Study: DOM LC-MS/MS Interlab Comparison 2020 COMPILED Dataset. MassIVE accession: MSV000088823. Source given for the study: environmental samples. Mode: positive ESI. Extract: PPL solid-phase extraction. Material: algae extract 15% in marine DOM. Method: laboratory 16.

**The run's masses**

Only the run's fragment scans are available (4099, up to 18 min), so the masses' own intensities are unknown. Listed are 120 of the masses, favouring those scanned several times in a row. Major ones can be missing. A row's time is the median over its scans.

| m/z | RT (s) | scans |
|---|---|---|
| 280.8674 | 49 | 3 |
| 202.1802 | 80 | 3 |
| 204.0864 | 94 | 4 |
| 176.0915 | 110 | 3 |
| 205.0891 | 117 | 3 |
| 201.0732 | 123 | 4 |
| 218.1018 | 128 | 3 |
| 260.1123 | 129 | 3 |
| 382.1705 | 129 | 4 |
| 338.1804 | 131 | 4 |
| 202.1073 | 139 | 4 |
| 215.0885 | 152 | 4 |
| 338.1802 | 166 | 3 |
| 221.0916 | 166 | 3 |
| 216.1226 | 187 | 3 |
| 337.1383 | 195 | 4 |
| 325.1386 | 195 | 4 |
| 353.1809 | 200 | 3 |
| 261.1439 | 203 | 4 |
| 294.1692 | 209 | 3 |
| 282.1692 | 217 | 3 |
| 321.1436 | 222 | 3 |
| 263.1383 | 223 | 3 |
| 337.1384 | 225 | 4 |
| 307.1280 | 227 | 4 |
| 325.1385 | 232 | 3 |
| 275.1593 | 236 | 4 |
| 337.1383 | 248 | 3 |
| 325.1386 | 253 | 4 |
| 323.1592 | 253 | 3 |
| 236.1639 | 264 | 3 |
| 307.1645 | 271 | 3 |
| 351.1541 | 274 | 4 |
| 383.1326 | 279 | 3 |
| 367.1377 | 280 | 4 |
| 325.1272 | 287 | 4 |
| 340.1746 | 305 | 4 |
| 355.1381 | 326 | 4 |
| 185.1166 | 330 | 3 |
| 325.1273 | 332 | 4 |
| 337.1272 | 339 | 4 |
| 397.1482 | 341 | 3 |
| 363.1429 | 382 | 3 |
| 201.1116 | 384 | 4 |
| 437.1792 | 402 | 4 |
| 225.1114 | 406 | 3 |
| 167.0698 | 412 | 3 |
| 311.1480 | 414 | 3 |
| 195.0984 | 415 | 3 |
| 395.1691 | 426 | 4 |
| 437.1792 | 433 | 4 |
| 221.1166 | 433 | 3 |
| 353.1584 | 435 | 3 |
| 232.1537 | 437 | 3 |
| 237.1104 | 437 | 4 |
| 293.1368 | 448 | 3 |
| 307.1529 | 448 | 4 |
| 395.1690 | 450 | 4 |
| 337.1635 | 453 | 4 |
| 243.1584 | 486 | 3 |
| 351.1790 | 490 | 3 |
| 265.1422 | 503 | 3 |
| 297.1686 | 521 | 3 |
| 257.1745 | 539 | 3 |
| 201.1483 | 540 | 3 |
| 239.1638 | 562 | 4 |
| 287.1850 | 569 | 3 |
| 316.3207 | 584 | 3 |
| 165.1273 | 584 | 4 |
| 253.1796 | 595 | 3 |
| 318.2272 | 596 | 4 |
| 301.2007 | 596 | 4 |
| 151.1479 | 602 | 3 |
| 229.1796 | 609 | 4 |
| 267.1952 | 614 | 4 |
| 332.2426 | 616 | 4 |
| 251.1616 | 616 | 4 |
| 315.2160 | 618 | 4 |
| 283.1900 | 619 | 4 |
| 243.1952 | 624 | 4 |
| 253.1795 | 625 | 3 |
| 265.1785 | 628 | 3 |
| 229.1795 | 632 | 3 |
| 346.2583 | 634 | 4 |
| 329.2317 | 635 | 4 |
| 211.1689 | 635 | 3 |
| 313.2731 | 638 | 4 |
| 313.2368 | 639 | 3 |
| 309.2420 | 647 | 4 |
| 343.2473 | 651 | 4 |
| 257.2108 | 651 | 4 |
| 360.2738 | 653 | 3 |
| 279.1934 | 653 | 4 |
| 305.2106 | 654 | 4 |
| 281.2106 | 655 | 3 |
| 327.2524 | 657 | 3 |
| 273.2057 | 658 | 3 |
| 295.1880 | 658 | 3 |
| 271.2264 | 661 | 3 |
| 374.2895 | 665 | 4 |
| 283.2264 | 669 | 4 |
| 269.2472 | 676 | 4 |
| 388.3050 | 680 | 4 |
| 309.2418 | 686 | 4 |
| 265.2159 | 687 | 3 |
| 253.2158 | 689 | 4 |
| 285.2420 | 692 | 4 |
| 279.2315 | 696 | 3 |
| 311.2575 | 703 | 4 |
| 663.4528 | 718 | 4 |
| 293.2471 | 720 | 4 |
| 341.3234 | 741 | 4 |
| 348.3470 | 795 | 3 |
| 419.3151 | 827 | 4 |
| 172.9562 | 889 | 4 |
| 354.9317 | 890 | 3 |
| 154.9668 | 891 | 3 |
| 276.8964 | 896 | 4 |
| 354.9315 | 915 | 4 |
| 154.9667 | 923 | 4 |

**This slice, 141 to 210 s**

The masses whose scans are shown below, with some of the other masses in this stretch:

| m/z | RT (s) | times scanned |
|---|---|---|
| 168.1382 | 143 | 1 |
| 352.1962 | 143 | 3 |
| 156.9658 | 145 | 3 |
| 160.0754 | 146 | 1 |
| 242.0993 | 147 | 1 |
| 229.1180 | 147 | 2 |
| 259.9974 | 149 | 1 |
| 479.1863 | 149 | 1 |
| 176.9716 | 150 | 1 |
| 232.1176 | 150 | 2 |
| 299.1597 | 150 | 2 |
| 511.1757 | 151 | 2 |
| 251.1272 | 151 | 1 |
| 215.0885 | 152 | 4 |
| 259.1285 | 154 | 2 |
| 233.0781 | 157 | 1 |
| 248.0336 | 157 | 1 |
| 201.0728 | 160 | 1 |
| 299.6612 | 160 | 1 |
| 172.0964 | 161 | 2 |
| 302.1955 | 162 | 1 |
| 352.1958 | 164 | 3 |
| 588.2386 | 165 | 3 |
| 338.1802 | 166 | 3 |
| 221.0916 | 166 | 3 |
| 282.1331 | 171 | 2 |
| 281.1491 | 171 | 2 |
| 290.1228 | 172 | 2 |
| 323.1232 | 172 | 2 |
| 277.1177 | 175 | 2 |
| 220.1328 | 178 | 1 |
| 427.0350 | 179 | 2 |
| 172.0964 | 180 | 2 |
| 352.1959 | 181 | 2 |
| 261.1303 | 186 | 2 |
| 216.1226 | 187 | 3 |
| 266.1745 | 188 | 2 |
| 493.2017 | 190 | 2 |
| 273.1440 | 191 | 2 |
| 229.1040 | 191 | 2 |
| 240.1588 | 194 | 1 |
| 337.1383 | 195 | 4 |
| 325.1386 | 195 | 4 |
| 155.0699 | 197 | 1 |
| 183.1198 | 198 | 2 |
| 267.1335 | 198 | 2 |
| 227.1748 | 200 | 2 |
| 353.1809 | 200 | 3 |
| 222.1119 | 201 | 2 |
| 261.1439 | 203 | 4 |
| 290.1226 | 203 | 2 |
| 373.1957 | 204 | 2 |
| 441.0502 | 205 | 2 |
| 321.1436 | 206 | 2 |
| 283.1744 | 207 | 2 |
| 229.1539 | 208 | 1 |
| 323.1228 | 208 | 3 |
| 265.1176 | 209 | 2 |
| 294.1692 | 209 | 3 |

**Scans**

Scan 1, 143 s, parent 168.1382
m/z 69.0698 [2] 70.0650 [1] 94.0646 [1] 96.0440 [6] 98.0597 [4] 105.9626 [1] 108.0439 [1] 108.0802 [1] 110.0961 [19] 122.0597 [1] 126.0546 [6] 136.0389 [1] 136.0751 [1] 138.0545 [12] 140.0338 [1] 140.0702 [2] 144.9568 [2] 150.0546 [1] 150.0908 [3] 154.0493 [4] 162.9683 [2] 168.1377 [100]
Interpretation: Ion formula probably C10H18NO+. (p = 0.73).
Peak formulas, by exact mass: m/z 168.1377 precursor; m/z 110.0961 C7H12N+ (C3H6O lost); m/z 108.0802 C7H10N+ (C3H8O lost); m/z 98.0597 C5H8NO+ (C5H10 lost); m/z 96.0440 C5H6NO+ (C5H12 lost); m/z 94.0646 C6H8N+ (C4H10O lost); m/z 70.0650 C4H8N+ (C6H10O lost); m/z 69.0698 C5H9+ (C5H9NO lost)

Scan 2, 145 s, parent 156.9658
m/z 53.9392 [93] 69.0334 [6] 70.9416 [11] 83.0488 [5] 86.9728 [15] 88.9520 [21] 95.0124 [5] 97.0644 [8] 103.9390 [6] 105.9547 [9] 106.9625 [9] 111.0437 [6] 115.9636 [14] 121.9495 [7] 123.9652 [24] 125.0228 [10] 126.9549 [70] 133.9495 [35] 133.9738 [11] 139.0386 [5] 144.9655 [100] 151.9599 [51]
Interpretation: Reads as inorganic or metal-containing ion. (p = 0.80)

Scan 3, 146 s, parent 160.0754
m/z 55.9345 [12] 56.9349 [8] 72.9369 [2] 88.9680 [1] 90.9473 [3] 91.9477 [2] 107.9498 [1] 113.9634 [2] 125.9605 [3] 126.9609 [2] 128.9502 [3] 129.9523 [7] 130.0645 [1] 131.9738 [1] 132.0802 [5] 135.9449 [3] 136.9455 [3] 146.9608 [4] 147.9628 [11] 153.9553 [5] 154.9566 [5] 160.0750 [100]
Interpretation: Ion formula probably C10H10NO+. This spectrum alone may not be enough to confirm it.

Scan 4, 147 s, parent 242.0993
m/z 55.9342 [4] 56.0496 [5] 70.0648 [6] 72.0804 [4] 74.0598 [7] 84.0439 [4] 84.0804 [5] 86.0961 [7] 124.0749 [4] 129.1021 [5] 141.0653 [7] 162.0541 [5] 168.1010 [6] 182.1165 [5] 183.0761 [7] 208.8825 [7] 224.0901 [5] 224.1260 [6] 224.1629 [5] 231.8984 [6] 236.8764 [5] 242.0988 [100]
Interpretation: Ion C9H17NNaO5+, likely [M+Na]+ of C9H17NO5; structure open. (p = 0.92). Class: Organooxygen compounds. Another ion of the same compound would help confirm this.
Peak formulas, by exact mass: m/z 242.0988 precursor; m/z 168.1010 C9H14NO2+; m/z 124.0749 C7H10NO+; m/z 86.0961 C5H12N+ (C4H5NaO5 lost); m/z 84.0804 C5H10N+ (C4H7NaO5 lost); m/z 84.0439 C4H6NO+ (C5H11NaO4 lost); m/z 74.0598 C3H8NO+ (C6H9NaO4 lost); m/z 72.0804 C4H10N+ (C5H7NaO5 lost); m/z 70.0648 C4H8N+ (C5H9NaO5 lost); m/z 56.0496 C3H6N+ (C6H11NaO5 lost)

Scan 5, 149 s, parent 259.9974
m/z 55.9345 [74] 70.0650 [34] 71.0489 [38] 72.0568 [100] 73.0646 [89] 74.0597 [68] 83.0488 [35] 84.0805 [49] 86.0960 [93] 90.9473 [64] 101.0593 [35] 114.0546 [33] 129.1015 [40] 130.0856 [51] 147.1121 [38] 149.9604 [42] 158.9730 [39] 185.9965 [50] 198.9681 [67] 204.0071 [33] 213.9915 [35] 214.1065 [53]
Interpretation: Probably not a sample metabolite as such: iron adduct ion, FeC8H12O6+. (p = 0.84)

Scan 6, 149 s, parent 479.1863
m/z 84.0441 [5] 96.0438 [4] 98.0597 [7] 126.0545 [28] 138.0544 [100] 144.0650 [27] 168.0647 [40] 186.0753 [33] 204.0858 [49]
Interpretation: [M+H-H2O]+ of C19H32N2O13; probably (NAG)(NAM)-None, CC(=O)NC1C(OC2C(CO)OC(O)C(NC(C)=O)C2OC(C)C(=O)O)OC(CO)C(O)C1O or a near isomer. (p = 0.81). Class: Organooxygen compounds.
Peak formulas, by exact mass: m/z 204.0858 C8H14NO5+; m/z 186.0753 C8H12NO4+; m/z 168.0647 C8H10NO3+; m/z 144.0650 C6H10NO3+; m/z 138.0544 C7H8NO2+; m/z 126.0545 C6H8NO2+; m/z 98.0597 C5H8NO+; m/z 96.0438 C5H6NO+; m/z 84.0441 C4H6NO+
Ranked candidates: (NAG)(NAM)-None, CC(=O)NC1C(OC2C(CO)OC(O)C(NC(C)=O)C2OC(C)C(=O)O)OC(CO)C(O)C1O as [M+H-H2O]+, p=48%; (NAG)(anNAM)-None, CC(=O)NC1C(OC2C3COC(O3)C(NC(C)=O)C2OC(C)C(=O)O)OC(CO)C(O)C1O as [M+H]+, p=7%; beta-MurNAc-(1->4)-GlcpNAc, CC(=O)NC1C(O)OC(CO)C(OC2OC(CO)C(O)C(OC(C)C(=O)O)C2NC(C)=O)C1O as [M+H-H2O]+, p=7%; CC(=O)NC1C(OC(=O)C(C)OC2C(O)C(CO)OC(O)C2NC(C)=O)OC(CO)C(O)C1O as [M+H-H2O]+, p=3%; not listed, p=35%

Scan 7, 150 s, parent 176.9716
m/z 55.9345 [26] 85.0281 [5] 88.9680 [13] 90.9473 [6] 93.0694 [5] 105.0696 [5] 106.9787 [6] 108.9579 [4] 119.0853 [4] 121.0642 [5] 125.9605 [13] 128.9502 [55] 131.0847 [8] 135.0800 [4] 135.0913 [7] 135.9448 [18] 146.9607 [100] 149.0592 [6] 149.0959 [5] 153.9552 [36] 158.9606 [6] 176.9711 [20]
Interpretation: Reads as inorganic or metal-containing ion. (p = 0.80)

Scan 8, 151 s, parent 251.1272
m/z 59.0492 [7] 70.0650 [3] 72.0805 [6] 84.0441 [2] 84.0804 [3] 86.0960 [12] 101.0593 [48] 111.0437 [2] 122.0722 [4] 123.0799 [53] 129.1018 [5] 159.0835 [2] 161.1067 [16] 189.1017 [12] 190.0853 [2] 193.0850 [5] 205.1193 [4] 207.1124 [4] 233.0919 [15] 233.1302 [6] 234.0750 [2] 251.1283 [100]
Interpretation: Small ions: 161.1067 C10H13N2+, 129.1018 C6H13N2O+, 123.0799 C8H11O+, 101.0593 C5H9O2+, 86.0960 C5H12N+, 84.0804 C5H10N+, 72.0805 C4H10N+, 70.0650 C4H8N+, 59.0492 C3H7O+. No formula scored well. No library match.

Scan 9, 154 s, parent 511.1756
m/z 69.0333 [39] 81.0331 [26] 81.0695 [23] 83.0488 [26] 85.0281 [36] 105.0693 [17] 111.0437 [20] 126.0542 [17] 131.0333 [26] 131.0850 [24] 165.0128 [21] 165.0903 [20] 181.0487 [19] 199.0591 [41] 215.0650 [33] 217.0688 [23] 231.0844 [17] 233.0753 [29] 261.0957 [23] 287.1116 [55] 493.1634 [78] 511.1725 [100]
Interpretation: Small ions: 131.0850 C10H11+, 126.0542 C6H8NO2+, 111.0437 C6H7O2+, 105.0693 C8H9+, 85.0281 C4H5O2+, 83.0488 C5H7O+, 81.0695 C6H9+, 81.0331 C5H5O+, 69.0333 C4H5O+. No formula scored well. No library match.

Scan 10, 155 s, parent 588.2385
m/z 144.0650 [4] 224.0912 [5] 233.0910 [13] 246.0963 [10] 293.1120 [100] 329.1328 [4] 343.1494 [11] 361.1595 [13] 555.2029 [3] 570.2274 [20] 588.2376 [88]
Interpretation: Mass differences fit H2O to 570.2274. Ranked ion formulas (unconfirmed): C25H38N3O13+, score 0.44. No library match.

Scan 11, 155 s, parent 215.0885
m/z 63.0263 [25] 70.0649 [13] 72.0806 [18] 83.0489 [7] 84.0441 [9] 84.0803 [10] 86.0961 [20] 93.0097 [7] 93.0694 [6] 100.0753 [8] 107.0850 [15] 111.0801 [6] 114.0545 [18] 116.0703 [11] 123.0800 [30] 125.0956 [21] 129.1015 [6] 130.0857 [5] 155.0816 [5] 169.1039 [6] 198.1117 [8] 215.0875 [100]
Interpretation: Small ions: 155.0816 C7H11N2O2+, 84.0803 C5H10N+, 84.0441 C4H6NO+, 72.0806 C4H10N+, 70.0649 C4H8N+. No formula scored well. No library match.

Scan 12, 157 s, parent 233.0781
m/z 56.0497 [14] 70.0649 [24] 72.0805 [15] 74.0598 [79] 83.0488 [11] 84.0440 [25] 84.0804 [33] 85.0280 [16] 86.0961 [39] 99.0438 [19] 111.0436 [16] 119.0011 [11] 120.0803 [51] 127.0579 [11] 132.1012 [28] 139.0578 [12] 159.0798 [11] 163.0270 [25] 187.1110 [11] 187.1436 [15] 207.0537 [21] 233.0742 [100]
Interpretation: Small ions: 111.0436 C6H7O2+, 99.0438 C5H7O2+, 86.0961 C5H12N+, 85.0280 C4H5O2+, 84.0804 C5H10N+, 84.0440 C4H6NO+, 83.0488 C5H7O+, 74.0598 C3H8NO+, 72.0805 C4H10N+, 70.0649 C4H8N+, 56.0497 C3H6N+. No formula scored well. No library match.

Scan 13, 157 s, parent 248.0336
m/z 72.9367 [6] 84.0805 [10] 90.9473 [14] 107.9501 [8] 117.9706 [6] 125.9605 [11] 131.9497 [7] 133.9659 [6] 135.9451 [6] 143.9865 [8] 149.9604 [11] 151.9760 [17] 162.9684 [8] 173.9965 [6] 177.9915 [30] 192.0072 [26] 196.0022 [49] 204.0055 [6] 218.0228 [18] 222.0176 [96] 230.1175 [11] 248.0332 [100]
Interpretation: Mass differences fit CH2O to 218.0228. Small ions: 84.0805 C5H10N+. Ranked ion formulas (unconfirmed): C7H10N3O5S+, score 0.11. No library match.

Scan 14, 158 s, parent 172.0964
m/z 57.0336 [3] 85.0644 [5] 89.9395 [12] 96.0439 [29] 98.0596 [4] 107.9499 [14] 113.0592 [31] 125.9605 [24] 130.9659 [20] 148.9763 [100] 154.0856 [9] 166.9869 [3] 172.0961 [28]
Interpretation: Ion formula probably C8H14NO3+. Some main peaks are unassigned, so the spectrum may be mixed.

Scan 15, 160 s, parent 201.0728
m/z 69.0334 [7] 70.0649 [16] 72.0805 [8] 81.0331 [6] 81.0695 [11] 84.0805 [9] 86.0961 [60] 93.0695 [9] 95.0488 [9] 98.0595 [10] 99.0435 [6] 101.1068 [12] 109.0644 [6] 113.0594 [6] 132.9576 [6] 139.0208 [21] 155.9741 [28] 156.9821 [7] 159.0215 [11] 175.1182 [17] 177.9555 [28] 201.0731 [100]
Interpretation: Small ions: 98.0595 C5H8NO+, 70.0649 C4H8N+. No formula scored well. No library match.

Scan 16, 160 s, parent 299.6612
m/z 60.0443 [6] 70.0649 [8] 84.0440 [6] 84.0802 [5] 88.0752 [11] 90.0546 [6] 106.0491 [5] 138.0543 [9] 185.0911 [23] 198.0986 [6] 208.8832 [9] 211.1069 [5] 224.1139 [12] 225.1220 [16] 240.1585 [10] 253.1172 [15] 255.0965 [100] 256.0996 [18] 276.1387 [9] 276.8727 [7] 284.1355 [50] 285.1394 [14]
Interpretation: Small ions: 90.0546 C3H8NO2+, 88.0752 C4H10NO+, 84.0802 C5H10N+, 84.0440 C4H6NO+, 70.0649 C4H8N+, 60.0443 C2H6NO+. No formula scored well. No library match.

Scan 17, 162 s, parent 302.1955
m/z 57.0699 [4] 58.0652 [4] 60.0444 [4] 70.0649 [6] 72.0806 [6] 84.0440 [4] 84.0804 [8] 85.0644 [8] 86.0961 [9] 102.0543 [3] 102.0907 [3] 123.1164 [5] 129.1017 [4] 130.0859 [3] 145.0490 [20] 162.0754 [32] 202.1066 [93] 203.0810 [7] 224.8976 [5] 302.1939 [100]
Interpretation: [M+H]+ of C15H27NO5; a weak lead is CC1(C)CC(O)CC(C)(C)N1CCOC(=O)CCC(=O)O or something close to it. (p = 0.52).
Peak formulas, by exact mass: m/z 302.1939 precursor; m/z 202.1066 C9H16NO4+ (C6H12O lost); m/z 162.0754 C6H12NO4+ (C9H16O lost); m/z 145.0490 C6H9O4+ (C9H19NO lost); m/z 123.1164 C9H15+ (C6H13NO5 lost); m/z 86.0961 C5H12N+; m/z 85.0644 C5H9O+; m/z 84.0804 C5H10N+; m/z 84.0440 C4H6NO+; m/z 72.0806 C4H10N+; m/z 70.0649 C4H8N+; m/z 60.0444 C2H6NO+
Ranked candidates for C15H27NO5 [M+H]+: CC1(C)CC(O)CC(C)(C)N1CCOC(=O)CCC(=O)O, p=41%; not listed, p=59%

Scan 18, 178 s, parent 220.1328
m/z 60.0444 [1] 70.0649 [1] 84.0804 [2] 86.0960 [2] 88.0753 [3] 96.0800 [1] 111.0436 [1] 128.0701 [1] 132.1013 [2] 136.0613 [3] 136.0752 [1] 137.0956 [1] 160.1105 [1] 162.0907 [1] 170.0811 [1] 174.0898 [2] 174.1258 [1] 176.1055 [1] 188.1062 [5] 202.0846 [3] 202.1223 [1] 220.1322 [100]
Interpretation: Composition C13H18NO2+; not identified further. (p = 0.97).
Peak formulas, by exact mass: m/z 220.1322 precursor; m/z 202.1223 C13H16NO+ (H2O lost); m/z 188.1062 C12H14NO+ (CH4O lost); m/z 162.0907 C10H12NO+ (C3H6O lost); m/z 137.0956 C9H13O+ (C4H5NO lost); m/z 136.0752 C8H10NO+ (C5H8O lost); m/z 132.1013 C6H14NO2+ (C7H4 lost); m/z 128.0701 C6H10NO2+ (C7H8 lost); m/z 111.0436 C6H7O2+ (C7H11N lost); m/z 96.0800 C6H10N+ (C7H8O2 lost); m/z 88.0753 C4H10NO+ (C9H8O lost); m/z 86.0960 C5H12N+ (C8H6O2 lost); m/z 84.0804 C5H10N+ (C8H8O2 lost); m/z 70.0649 C4H8N+ (C9H10O2 lost); m/z 60.0444 C2H6NO+ (C11H12O lost)

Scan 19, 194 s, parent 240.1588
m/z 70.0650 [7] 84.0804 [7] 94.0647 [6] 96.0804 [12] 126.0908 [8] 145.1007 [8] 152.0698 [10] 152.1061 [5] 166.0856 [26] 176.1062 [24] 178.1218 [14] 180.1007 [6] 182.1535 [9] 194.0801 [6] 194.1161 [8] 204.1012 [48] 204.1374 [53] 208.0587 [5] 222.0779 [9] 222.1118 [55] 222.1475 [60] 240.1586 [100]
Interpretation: Ion C13H22NO3+, likely [M+H]+ of C13H21NO3; structure open. (p = 0.80).
Peak formulas, by exact mass: m/z 240.1586 precursor; m/z 222.1475 C13H20NO2+ (H2O lost); m/z 204.1374 C13H18NO+ (2 H2O lost); m/z 194.1161 C11H16NO2+ (C2H6O lost); m/z 182.1535 C11H20NO+ (C2H2O2 lost); m/z 180.1007 C10H14NO2+ (C3H8O lost); m/z 178.1218 C11H16NO+ (C2H6O2 lost); m/z 176.1062 C11H14NO+; m/z 166.0856 C9H12NO2+ (C4H10O lost); m/z 152.1061 C9H14NO+ (C4H8O2 lost); m/z 152.0698 C8H10NO2+ (C5H12O lost); m/z 145.1007 C11H13+; m/z 126.0908 C7H12NO+ (C6H10O2 lost); m/z 96.0804 C6H10N+ (C7H12O3 lost); m/z 94.0647 C6H8N+ (C7H14O3 lost); m/z 84.0804 C5H10N+ (C8H12O3 lost); m/z 70.0650 C4H8N+ (C9H14O3 lost)

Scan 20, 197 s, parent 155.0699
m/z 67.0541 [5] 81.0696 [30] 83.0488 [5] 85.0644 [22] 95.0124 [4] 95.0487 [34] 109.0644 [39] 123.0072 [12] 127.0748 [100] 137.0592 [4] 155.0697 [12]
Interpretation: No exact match. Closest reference: 4-hydroxyphenylacetic acid, O=C(O)Cc1ccc(O)cc1 ([M+H]+ 153.0546), shifted by +2.0157 (+H2). Formula C8H10O3, [M+H]+. Treat the relationship as a lead only.
Peak formulas, by exact mass: m/z 155.0697 precursor; m/z 127.0748 C7H11O2+ (CO lost); m/z 109.0644 C7H9O+ (CH2O2 lost); m/z 95.0487 C6H7O+ (C2H4O2 lost); m/z 85.0644 C5H9O+ (C3H2O2 lost); m/z 83.0488 C5H7O+ (C3H4O2 lost); m/z 81.0696 C6H9+ (C2H2O3 lost)

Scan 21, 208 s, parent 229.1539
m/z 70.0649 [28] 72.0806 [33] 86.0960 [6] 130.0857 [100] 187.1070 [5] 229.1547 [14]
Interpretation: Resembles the [M+H]+ spectrum of Valylproline (CC(C)C(N)C(=O)N1CCCC1C(=O)O, m/z 215.1390); the precursor differs by +CH2. Ion C11H21N2O3+, neutral C11H20N2O3. Reads as one more CH2 (methylated form or homolog). Treat the relationship as a lead only.
Peak formulas, by exact mass: m/z 229.1547 precursor; m/z 130.0857 C6H12NO2+ (C5H9NO lost); m/z 86.0960 C5H12N+ (C6H9NO3 lost); m/z 72.0806 C4H10N+ (C7H11NO3 lost); m/z 70.0649 C4H8N+ (C7H13NO3 lost)

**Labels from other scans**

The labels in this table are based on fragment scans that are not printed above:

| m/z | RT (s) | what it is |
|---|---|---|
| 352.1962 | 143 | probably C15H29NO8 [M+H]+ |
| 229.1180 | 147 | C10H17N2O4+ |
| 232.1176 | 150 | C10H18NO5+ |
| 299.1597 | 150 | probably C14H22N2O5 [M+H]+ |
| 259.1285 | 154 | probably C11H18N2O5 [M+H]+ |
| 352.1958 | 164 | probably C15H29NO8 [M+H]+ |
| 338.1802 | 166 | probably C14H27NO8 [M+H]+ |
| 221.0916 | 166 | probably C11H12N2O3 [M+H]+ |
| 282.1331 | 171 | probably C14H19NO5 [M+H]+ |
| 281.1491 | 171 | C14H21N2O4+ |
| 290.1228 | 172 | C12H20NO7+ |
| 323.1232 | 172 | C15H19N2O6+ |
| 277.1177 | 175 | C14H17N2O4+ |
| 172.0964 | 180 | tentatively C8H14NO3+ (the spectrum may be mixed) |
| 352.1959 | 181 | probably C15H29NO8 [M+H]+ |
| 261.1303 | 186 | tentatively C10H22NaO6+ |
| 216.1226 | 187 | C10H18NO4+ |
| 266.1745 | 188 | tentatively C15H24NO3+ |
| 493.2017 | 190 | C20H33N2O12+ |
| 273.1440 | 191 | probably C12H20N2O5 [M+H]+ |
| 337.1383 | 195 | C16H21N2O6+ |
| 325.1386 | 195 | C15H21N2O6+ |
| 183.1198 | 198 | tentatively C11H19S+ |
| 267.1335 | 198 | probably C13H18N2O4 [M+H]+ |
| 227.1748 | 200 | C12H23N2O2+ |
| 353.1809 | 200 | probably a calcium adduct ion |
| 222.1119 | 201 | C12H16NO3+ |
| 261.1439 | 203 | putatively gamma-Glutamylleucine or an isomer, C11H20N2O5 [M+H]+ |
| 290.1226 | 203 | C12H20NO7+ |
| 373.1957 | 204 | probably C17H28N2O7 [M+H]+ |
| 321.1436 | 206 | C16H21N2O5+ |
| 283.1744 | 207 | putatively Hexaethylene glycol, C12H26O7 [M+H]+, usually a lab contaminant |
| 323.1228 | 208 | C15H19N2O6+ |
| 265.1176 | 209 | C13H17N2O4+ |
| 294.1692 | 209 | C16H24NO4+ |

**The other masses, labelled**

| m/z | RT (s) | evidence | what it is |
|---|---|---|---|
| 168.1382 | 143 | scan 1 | tentatively C10H18NO+ |
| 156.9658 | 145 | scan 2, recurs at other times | probably an inorganic or metal-containing ion (perhaps background, or a peak's tail) |
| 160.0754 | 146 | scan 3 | tentatively C10H10NO+ |
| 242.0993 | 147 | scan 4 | probably C9H17NO5 [M+Na]+ |
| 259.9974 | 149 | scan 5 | probably an iron adduct ion |
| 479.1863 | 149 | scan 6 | likely (NAG)(NAM)-None or an isomer, C19H32N2O13 [M+H-H2O]+ |
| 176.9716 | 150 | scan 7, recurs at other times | probably an inorganic or metal-containing ion (perhaps background, or a peak's tail) |
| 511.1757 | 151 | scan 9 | not assigned |
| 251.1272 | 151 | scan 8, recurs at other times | not assigned (perhaps background, or a peak's tail) |
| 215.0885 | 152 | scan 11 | not assigned |
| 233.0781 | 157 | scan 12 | not assigned |
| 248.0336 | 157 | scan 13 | not assigned |
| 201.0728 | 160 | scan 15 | not assigned |
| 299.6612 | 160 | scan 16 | not assigned |
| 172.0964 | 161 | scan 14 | tentatively C8H14NO3+ (the spectrum may be mixed) |
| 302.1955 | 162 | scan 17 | tentatively CC1(C)CC(O)CC(C)(C)N1CCOC(=O)CCC(=O)O or an isomer, C15H27NO5 [M+H]+, usually a lab contaminant |
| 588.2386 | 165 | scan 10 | not assigned |
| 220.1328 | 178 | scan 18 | C13H18NO2+ |
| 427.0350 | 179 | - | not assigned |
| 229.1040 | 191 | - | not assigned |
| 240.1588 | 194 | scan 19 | probably C13H21NO3 [M+H]+ |
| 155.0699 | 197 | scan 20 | probably C8H10O3 [M+H]+ |
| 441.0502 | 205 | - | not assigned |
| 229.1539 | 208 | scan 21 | probably C11H20N2O3 [M+H]+ |